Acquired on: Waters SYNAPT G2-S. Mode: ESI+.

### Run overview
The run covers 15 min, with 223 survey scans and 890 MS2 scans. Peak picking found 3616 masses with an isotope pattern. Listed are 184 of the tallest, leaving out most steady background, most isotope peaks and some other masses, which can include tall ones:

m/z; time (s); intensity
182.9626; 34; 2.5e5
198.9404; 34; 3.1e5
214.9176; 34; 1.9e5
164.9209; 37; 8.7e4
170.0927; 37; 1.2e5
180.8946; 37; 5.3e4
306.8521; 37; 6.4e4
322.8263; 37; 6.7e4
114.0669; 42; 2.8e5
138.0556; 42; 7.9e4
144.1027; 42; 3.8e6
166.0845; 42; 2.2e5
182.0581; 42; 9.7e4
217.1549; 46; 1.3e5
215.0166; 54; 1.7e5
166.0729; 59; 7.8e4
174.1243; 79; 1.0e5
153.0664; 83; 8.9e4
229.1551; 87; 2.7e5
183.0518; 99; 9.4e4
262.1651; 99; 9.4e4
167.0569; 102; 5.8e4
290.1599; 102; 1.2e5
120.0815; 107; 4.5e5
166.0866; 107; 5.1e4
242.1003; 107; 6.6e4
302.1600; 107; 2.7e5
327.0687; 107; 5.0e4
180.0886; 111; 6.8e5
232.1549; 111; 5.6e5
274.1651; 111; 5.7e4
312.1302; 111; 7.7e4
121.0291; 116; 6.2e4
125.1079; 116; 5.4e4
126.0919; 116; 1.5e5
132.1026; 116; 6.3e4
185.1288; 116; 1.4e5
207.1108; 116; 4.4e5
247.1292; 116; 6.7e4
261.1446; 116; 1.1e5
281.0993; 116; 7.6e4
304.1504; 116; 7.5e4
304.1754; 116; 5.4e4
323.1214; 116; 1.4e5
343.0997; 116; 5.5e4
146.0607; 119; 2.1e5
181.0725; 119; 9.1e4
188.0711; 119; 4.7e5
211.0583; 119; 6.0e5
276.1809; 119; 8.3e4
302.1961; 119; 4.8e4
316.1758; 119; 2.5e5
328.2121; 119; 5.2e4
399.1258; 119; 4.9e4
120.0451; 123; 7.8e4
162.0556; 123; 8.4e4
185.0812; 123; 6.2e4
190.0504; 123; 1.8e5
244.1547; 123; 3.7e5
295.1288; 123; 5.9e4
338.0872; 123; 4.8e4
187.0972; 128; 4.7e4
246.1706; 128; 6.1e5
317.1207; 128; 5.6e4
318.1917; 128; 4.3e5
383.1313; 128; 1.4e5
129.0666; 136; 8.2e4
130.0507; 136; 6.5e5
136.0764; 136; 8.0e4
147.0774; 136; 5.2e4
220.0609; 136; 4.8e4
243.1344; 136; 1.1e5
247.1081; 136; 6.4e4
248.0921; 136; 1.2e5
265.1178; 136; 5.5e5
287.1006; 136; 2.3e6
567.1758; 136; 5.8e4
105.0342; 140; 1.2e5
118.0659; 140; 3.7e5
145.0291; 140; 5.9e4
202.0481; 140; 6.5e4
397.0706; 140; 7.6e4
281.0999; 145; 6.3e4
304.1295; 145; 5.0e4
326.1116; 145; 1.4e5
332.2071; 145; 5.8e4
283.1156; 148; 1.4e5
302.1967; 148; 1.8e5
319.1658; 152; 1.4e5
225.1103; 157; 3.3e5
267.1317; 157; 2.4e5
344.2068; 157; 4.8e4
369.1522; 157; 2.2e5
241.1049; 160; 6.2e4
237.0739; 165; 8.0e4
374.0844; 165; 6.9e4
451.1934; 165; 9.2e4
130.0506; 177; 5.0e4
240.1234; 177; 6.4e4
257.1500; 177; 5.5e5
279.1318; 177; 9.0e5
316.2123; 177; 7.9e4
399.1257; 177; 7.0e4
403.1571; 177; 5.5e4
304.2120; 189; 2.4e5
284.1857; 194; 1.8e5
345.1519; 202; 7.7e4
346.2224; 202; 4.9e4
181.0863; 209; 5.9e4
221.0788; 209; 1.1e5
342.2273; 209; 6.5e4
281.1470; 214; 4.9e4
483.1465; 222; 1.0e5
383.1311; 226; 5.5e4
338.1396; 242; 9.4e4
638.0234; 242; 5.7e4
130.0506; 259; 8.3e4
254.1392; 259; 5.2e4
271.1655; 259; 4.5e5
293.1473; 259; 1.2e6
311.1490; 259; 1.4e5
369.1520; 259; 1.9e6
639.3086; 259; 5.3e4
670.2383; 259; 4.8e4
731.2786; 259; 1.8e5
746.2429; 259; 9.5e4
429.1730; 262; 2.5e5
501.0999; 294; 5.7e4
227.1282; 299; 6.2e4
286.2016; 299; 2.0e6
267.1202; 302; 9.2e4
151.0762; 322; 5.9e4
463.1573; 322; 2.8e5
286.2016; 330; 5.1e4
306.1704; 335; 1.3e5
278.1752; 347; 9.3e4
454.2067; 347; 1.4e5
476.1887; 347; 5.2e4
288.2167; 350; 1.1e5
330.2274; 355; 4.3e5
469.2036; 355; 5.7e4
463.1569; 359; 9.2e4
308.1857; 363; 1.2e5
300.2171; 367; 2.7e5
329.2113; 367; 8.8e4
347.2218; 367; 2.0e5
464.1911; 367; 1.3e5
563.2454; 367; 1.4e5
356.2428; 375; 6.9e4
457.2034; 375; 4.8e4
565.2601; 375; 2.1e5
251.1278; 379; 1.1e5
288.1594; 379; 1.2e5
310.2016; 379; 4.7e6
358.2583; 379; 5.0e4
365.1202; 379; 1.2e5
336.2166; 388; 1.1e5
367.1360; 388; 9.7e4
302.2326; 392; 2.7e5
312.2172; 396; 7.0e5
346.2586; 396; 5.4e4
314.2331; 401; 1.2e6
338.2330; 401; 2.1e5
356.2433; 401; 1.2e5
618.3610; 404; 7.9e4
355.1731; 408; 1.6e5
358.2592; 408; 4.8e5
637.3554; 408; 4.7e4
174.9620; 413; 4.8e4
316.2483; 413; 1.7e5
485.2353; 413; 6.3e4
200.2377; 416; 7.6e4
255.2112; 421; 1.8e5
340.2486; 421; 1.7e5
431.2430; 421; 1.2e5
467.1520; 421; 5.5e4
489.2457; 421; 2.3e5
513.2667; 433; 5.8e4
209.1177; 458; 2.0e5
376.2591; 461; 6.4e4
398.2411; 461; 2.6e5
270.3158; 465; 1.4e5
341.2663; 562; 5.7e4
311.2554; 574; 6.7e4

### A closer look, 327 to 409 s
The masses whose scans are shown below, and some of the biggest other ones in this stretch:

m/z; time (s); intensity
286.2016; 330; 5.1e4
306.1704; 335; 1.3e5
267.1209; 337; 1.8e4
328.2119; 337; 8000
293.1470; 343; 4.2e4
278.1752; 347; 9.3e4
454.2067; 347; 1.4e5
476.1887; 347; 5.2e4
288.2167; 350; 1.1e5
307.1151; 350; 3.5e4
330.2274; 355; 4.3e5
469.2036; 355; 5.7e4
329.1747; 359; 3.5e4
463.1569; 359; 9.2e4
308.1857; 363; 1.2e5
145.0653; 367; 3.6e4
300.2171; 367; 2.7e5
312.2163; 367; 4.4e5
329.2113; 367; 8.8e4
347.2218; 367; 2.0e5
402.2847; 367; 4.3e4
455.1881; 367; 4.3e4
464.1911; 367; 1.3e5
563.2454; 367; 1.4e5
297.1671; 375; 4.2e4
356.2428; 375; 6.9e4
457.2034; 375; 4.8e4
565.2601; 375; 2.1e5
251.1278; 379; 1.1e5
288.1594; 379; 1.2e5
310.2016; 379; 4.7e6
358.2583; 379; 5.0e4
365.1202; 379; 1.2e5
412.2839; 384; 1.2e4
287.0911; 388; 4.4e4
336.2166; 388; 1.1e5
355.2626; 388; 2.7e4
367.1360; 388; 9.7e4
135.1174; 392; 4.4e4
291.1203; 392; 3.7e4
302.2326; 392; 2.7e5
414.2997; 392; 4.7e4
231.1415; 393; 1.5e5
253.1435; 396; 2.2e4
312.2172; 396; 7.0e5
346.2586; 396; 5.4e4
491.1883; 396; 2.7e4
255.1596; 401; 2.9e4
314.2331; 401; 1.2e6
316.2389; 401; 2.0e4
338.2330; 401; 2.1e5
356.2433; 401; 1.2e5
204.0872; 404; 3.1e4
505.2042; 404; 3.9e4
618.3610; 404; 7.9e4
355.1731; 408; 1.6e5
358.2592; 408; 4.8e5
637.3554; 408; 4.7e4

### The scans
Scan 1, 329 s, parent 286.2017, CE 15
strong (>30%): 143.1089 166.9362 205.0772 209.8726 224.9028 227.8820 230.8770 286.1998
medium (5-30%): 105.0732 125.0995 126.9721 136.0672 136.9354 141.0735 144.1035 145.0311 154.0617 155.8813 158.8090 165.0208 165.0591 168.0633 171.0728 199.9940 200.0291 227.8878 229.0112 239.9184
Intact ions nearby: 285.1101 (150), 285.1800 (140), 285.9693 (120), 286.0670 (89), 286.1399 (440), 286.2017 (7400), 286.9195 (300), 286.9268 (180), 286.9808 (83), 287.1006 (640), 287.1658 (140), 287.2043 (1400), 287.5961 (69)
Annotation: Ion formula probably C15H28NO4+. A better scan would help confirm this. Much of the strong signal is not assigned to this ion.

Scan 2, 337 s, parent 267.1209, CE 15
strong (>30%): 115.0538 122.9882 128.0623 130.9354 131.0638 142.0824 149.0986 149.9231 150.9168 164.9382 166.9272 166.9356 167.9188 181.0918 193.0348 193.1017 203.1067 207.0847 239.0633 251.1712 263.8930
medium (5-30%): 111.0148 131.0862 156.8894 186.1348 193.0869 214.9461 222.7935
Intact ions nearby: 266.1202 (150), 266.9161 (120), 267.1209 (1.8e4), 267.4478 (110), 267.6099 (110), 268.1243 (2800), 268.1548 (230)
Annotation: Ion formula probably C14H19O5+. A better scan would help confirm this. Much of the strong signal is not assigned to this ion.

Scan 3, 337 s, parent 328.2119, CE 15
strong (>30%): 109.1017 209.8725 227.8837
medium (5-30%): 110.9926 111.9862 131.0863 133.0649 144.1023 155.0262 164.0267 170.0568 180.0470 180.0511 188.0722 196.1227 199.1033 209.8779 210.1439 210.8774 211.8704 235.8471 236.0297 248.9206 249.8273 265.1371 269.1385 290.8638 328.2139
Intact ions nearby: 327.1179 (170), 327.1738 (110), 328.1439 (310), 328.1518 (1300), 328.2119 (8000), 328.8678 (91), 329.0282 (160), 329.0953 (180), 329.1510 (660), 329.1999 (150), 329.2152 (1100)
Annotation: Ion formula probably C17H30NO5+. This ion alone may not settle the call. Much of the strong signal is not assigned to this ion.

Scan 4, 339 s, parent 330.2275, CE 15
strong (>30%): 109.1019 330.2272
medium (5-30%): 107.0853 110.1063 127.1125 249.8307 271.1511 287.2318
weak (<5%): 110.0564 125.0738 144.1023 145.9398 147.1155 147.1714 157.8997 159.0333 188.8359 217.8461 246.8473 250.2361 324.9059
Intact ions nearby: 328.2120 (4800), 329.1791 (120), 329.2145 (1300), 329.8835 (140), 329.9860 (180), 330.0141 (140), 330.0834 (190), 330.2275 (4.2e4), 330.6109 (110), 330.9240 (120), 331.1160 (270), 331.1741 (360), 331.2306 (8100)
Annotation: Ion formula probably C17H32NO5+. Confidence 0.60.
Annotated peaks: m/z 330.2272 precursor | m/z 144.1023 C7H14NO2+ | m/z 127.1125 C8H15O+ | m/z 109.1019 C8H13+ | m/z 107.0853 C8H11+

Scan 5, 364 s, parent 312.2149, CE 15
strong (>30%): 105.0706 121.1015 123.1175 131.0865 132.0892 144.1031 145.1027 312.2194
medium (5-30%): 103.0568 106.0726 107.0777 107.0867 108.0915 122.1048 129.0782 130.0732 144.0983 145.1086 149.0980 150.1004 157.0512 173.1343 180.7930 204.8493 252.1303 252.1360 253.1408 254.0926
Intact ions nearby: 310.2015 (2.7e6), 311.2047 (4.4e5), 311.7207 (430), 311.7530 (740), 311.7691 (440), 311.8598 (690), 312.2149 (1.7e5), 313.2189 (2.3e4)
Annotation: Precursor loses C3H9N to 253.1408. Low-mass fragments fit 144.1031 C7H14NO2+, 123.1175 C9H15+, 121.1015 C9H13+, 107.0867 C8H11+, 105.0706 C8H9+.

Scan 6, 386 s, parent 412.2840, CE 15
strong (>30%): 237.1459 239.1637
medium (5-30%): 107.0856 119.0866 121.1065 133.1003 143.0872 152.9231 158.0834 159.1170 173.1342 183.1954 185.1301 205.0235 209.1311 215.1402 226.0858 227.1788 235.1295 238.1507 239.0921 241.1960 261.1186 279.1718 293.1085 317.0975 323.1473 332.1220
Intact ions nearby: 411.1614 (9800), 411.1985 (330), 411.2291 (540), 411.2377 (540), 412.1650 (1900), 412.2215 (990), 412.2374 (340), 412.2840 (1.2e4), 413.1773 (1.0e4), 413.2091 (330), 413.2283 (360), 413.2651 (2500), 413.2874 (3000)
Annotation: Ion formula probably C26H38NO3+. A better scan would help confirm this.

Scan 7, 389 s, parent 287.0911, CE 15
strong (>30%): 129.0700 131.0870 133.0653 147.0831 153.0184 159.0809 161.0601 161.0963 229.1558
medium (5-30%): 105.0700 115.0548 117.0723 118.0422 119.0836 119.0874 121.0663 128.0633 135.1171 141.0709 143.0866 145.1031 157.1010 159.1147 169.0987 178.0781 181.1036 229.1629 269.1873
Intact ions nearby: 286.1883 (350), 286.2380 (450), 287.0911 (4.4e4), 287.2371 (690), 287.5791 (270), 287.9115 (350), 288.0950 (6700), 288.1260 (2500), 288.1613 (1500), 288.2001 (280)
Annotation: Ion formula probably C16H15O5+. Confidence 0.87.
Annotated peaks: m/z 161.0601 C10H9O2+ | m/z 159.0809 C11H11O+ | m/z 157.1010 C12H13+ | m/z 153.0184 C7H5O4+ | m/z 143.0866 C11H11+ | m/z 141.0709 C11H9+ | m/z 133.0653 C9H9O+ | m/z 131.0870 C10H11+ | m/z 129.0700 C10H9+ | m/z 121.0663 C8H9O+ | m/z 115.0548 C9H7+ | m/z 105.0700 C8H9+
Ranked candidates for C16H14O5 [M+H]+: isosakuranetin, COc1ccc(C2CC(=O)c3c(O)cc(O)cc3O2)cc1: 25% | none of these: 75%

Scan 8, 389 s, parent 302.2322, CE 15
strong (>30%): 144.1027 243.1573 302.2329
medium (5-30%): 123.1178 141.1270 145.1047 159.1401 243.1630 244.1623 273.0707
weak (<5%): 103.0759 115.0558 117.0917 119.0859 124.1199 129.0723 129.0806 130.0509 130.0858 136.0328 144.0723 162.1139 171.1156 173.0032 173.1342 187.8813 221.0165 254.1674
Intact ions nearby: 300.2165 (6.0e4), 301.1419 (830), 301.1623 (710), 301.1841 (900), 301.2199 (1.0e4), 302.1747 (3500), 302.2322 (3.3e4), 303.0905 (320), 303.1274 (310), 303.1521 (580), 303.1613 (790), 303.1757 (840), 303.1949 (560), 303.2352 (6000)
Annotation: Probably CAR 9:0, C16H31NO4, as [M+H]+. Confidence 0.76.
Annotated peaks: m/z 302.2329 precursor | m/z 243.1573 C13H23O4+ (C3H9N lost) | m/z 144.1027 C7H14NO2+ | m/z 141.1270 C9H17O+ | m/z 130.0858 C6H12NO2+ | m/z 123.1178 C9H15+ | m/z 119.0859 C9H11+ | m/z 117.0917 C6H13O2+

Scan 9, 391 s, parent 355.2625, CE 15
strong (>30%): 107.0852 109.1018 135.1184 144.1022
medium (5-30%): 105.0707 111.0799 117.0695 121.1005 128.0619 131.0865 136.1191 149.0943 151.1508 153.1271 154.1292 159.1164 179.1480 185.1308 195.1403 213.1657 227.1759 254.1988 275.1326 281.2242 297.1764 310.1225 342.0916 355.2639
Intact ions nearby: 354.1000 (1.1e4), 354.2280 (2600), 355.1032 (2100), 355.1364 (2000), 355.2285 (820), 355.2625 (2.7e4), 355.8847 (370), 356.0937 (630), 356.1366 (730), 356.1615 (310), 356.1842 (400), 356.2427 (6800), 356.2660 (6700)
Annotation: Ion formula probably C24H35O2+. Much of the strong signal is not assigned to this ion.

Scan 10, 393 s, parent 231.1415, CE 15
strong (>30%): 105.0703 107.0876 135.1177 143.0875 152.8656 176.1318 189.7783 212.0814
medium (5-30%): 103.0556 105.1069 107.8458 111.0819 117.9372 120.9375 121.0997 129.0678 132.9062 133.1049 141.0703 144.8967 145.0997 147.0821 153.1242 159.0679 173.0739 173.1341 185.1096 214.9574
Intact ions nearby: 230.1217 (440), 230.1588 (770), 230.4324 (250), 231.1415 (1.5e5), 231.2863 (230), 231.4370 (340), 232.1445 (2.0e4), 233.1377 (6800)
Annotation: Low-mass fragments fit 111.0819 C7H11O+.

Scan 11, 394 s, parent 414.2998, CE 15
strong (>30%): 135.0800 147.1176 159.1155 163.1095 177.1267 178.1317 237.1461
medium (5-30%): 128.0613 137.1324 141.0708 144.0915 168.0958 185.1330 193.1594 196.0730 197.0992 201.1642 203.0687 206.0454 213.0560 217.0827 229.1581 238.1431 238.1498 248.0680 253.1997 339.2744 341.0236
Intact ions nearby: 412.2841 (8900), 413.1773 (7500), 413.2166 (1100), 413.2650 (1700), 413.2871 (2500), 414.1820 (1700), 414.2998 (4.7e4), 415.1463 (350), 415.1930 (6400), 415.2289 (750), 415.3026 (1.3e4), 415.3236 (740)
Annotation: Composition C26H40NO3+; not identified further. A better scan would help confirm this.

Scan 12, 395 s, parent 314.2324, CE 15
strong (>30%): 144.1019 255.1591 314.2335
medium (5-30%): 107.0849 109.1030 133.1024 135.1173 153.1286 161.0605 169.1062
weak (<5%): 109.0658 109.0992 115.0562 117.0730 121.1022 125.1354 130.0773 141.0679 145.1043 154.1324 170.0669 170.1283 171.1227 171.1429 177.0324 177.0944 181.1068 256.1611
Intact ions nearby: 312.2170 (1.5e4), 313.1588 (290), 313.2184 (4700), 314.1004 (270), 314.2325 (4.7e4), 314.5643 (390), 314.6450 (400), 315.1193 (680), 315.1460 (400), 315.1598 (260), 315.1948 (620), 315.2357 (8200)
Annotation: Ion formula probably C17H32NO4+. Confidence 0.82. Class: Fatty Acyls.
Annotated peaks: m/z 314.2335 precursor | m/z 255.1591 C14H23O4+ (C3H9N lost) | m/z 161.0605 C10H9O2+ | m/z 153.1286 C10H17O+ | m/z 144.1019 C7H14NO2+ | m/z 135.1173 C10H15+ | m/z 133.1024 C10H13+ | m/z 121.1022 C9H13+ | m/z 109.0658 C7H9O+ | m/z 107.0849 C8H11+

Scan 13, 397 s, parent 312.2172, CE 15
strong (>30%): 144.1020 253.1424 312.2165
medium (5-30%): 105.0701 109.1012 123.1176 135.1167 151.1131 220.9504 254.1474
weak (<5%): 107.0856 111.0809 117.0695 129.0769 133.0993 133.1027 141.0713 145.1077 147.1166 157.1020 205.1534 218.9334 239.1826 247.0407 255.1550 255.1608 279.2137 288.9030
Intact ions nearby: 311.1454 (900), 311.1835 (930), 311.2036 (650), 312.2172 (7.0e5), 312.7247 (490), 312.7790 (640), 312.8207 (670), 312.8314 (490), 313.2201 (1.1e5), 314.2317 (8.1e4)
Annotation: Ion formula probably C17H30NO4+. Confidence 0.85. Class: Fatty Acyls.
Annotated peaks: m/z 312.2165 precursor | m/z 255.1608 C14H23O4+ (C3H7N lost) | m/z 253.1424 C14H21O4+ (C3H9N lost) | m/z 157.1020 C12H13+ | m/z 151.1131 C10H15O+ | m/z 147.1166 C11H15+ | m/z 144.1020 C7H14NO2+ | m/z 141.0713 C11H9+ | m/z 135.1167 C10H15+ | m/z 133.1027 C10H13+ | m/z 123.1176 C9H15+ | m/z 117.0695 C9H9+ | m/z 111.0809 C7H11O+ | m/z 109.1012 C8H13+ | m/z 107.0856 C8H11+ | m/z 105.0701 C8H9+

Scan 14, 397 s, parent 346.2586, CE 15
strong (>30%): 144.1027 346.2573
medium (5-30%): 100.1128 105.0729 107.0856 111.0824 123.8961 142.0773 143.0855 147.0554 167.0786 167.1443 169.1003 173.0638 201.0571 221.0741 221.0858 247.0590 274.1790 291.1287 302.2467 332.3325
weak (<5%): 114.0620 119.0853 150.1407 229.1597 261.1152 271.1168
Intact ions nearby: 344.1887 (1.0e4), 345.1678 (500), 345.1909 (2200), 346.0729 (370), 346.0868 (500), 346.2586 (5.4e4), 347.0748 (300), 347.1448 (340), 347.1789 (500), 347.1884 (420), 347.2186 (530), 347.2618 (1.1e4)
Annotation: Ion formula probably C18H36NO5+. The call may need more than this one scan.

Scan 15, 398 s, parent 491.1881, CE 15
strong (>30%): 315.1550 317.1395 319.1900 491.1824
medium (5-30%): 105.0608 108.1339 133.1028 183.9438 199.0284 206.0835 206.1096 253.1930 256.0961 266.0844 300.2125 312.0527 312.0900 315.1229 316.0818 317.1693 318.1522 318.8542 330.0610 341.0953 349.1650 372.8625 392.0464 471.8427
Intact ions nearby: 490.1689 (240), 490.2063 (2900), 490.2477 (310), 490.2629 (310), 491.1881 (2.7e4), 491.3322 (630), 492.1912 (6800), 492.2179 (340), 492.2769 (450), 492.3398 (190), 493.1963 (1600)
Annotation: Ion formula probably C23H32NaO10+. A better scan would help confirm this.

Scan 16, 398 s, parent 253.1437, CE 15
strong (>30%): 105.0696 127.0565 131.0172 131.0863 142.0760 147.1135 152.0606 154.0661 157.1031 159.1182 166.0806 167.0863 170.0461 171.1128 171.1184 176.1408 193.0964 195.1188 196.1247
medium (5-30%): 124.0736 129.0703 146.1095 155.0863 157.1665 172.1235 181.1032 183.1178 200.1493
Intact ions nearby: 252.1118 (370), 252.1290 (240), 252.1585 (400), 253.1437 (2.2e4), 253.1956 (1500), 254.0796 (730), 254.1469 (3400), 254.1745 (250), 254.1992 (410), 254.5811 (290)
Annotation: Appears at about the same time as scan 13, which has this ion among its fragments, so it may be a piece broken off in the ion source. Without that clue: Ion formula probably C14H21O4+. A better scan would help confirm this. Much of the strong signal is not assigned to this ion.

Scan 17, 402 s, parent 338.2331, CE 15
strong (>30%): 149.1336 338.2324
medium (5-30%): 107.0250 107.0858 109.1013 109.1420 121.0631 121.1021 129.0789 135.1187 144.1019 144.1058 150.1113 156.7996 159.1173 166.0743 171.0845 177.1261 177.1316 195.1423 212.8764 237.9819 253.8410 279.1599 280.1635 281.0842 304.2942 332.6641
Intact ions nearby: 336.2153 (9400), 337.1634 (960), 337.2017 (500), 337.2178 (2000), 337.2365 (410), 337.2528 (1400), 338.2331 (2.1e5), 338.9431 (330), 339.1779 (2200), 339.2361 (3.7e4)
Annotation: Ion formula probably C19H32NO4+.

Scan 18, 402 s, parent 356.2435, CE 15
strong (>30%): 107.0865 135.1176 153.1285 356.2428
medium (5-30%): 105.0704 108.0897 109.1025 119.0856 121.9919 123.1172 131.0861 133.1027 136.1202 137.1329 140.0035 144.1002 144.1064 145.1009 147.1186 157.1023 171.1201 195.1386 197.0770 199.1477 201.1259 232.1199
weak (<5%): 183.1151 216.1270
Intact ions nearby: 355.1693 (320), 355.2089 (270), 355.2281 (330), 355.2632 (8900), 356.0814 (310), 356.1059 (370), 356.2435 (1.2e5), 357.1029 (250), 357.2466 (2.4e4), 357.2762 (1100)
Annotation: Likely formula C19H33NO5 ([M+H]+, ion C19H34NO5+). A better scan would help confirm this. Confidence 0.75.
Annotated peaks: m/z 356.2428 precursor | m/z 232.1199 C10H18NO5+ | m/z 195.1386 C12H19O2+ | m/z 157.1023 C12H13+ | m/z 153.1285 C10H17O+ | m/z 145.1009 C11H13+ | m/z 137.1329 C10H17+ | m/z 135.1176 C10H15+ | m/z 133.1027 C10H13+ | m/z 131.0861 C10H11+ | m/z 123.1172 C9H15+ | m/z 119.0856 C9H11+ | m/z 109.1025 C8H13+ | m/z 107.0865 C8H11+ | m/z 105.0704 C8H9+

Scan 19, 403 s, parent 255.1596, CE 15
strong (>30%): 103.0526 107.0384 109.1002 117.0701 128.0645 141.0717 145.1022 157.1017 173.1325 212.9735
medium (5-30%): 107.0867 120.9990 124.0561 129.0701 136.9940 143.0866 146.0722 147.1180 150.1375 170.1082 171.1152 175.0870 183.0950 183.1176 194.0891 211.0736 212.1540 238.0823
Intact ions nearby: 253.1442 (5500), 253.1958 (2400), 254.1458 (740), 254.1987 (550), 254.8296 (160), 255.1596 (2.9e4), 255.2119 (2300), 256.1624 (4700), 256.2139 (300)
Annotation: Elutes with scan 12, whose fragments include this mass, so it may be a piece broken off in the ion source. Without that clue: Ion formula probably C14H23O4+. May be an in-source fragment. Much of the strong signal is not assigned to this ion.

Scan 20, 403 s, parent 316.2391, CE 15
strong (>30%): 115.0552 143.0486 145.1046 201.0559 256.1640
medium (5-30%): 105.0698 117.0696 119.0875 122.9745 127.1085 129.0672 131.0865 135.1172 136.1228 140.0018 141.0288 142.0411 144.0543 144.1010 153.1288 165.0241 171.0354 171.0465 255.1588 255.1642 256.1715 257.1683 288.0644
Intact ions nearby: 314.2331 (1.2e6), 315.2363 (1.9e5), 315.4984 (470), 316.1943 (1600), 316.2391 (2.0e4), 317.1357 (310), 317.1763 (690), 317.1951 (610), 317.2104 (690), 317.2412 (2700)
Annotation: Low-mass fragments fit 153.1288 C10H17O+, 135.1172 C10H15+, 131.0865 C10H11+, 115.0552 C9H7+, 105.0698 C8H9+.

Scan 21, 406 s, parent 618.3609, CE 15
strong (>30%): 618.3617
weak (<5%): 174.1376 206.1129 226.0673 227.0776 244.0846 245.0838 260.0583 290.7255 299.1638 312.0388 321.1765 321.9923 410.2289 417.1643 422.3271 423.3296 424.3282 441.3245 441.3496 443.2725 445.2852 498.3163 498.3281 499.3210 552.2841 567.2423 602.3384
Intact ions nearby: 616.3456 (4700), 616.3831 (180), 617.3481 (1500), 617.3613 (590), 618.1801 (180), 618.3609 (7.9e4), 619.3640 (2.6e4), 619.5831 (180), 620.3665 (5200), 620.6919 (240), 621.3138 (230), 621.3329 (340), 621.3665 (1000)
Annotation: Tentatively CC(=O)NC1C(OC2CCC3(C)C(C2)CC(O)C2C3CCC3(C)C(C(C)CCC(=O)O)CCC23)OC(CO)C(O)C1O or a related isomer (C32H53NO9, [M+Na]+). Confidence 0.50. Class: Steroids and steroid derivatives. A better scan would help confirm this.
Annotated peaks: m/z 618.3617 precursor | m/z 499.3210 C25H48NaO8+ | m/z 424.3282 C21H46NO7+ | m/z 410.2289 C23H33NNaO4+ | m/z 227.0776 C7H15O8+
Ranked candidates for C32H53NO9 [M+Na]+: CC(=O)NC1C(OC2CCC3(C)C(C2)CC(O)C2C3CCC3(C)C(C(C)CCC(=O)O)CCC23)OC(CO)C(O)C1O: 11% | CC(=O)NC1C(OC2CC3C4CCC(C(C)CCC(=O)O)C4(C)CCC3C3(C)CCC(O)CC23)OC(CO)C(O)C1O: 9% | CC(=O)NC1C(OC2CCC3(C)C(CCC4C3CC(O)C3(C)C(C(C)CCC(=O)O)CCC43)C2)OC(CO)C(O)C1O: 8% | CC(=O)NC1C(OC2CC3CC(O)CCC3(C)C3CCC4(C)C(C(C)CCC(=O)O)CCC4C23)OC(CO)C(O)C1O: 5% | CC(=O)NC1C(OC2CCC3(C)C(C2)C(O)CC2C4CCC(C(C)CCC(=O)O)C4(C)CCC23)OC(CO)C(O)C1O: 4% | none of these: 63%

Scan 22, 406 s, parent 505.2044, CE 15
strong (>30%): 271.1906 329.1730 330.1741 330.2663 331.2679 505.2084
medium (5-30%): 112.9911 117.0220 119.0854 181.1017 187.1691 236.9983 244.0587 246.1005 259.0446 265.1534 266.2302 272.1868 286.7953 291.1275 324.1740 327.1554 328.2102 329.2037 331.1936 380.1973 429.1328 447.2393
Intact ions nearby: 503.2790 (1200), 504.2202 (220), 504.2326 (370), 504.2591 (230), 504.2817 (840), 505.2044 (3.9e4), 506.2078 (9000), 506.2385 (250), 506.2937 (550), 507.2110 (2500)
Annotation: Composition C24H34NaO10+; not identified further. A better scan would help confirm this.

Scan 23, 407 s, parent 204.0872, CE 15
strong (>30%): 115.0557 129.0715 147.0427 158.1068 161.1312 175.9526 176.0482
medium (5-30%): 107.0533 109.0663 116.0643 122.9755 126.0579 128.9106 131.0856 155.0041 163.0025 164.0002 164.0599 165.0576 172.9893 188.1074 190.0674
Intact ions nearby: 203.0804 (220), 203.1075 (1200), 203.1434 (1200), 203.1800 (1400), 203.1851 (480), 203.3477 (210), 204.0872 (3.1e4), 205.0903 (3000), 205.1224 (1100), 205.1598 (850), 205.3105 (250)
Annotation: Ion formula probably C8H14NO5+. A better scan would help confirm this. Much of the strong signal is not assigned to this ion.

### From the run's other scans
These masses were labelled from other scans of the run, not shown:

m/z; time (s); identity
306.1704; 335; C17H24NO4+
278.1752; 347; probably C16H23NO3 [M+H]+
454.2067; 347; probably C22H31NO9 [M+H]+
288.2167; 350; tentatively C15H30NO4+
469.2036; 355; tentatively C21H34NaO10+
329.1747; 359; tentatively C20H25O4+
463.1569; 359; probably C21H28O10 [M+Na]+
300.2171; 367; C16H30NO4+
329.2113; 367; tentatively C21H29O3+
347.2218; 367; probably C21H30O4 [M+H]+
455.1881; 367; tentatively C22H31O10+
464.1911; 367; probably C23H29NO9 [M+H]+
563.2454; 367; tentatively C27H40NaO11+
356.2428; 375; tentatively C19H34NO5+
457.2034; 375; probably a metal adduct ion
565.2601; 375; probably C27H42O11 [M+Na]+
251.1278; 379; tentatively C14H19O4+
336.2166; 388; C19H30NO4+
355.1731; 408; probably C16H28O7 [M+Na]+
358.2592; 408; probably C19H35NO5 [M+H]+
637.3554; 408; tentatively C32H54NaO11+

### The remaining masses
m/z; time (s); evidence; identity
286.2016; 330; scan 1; tentatively C15H28NO4+ (the spectrum may be mixed)
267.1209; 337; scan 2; tentatively C14H19O5+ (the spectrum may be mixed)
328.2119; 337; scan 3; tentatively C17H30NO5+ (the spectrum may be mixed)
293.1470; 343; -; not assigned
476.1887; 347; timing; probably [M+Na]+ of the molecule that gives 454.2067 (C22H31NO9)
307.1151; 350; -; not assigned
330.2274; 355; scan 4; tentatively C17H32NO5+
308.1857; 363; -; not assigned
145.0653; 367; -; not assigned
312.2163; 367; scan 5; not assigned
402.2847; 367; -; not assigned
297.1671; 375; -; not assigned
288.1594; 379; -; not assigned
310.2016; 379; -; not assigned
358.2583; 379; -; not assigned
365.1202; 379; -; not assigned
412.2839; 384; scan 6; tentatively C26H38NO3+
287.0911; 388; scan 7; tentatively C16H15O5+
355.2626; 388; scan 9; tentatively C24H35O2+ (the spectrum may be mixed)
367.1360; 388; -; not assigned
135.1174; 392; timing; probably an in-source fragment of the molecule that gives 312.2172 (tentatively C17H30NO4+)
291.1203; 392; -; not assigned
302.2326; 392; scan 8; likely CAR 9:0, C16H31NO4 [M+H]+
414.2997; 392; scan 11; probably C26H40NO3+
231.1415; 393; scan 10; not assigned
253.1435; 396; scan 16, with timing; C14H21O4+, probably an in-source fragment of the molecule that gives 312.2172 (tentatively C17H30NO4+)
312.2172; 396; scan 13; tentatively C17H30NO4+
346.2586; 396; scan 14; tentatively C18H36NO5+
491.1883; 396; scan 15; tentatively C23H32NaO10+
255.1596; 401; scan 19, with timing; C14H23O4+, probably an in-source fragment of the molecule that gives 314.2331 (tentatively C17H32NO4+)
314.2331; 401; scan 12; tentatively C17H32NO4+
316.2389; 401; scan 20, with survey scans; probably an isotope peak of 314.2331
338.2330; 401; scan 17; tentatively C19H32NO4+
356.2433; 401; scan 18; probably C19H33NO5 [M+H]+
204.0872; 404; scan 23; tentatively C8H14NO5+ (the spectrum may be mixed)
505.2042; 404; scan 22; probably C24H34NaO10+
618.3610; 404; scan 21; tentatively CC(=O)NC1C(OC2CCC3(C)C(C2)CC(O)C2C3CCC3(C)C(C(C)CCC(=O)O)CCC23)OC(CO)C(O)C1O or an isomer, C32H53NO9 [M+Na]+

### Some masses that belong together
- At 347 s, 2 masses probably come from one molecule, C22H31NO9: 454.2067 [M+H]+ and 476.1887 [M+Na]+.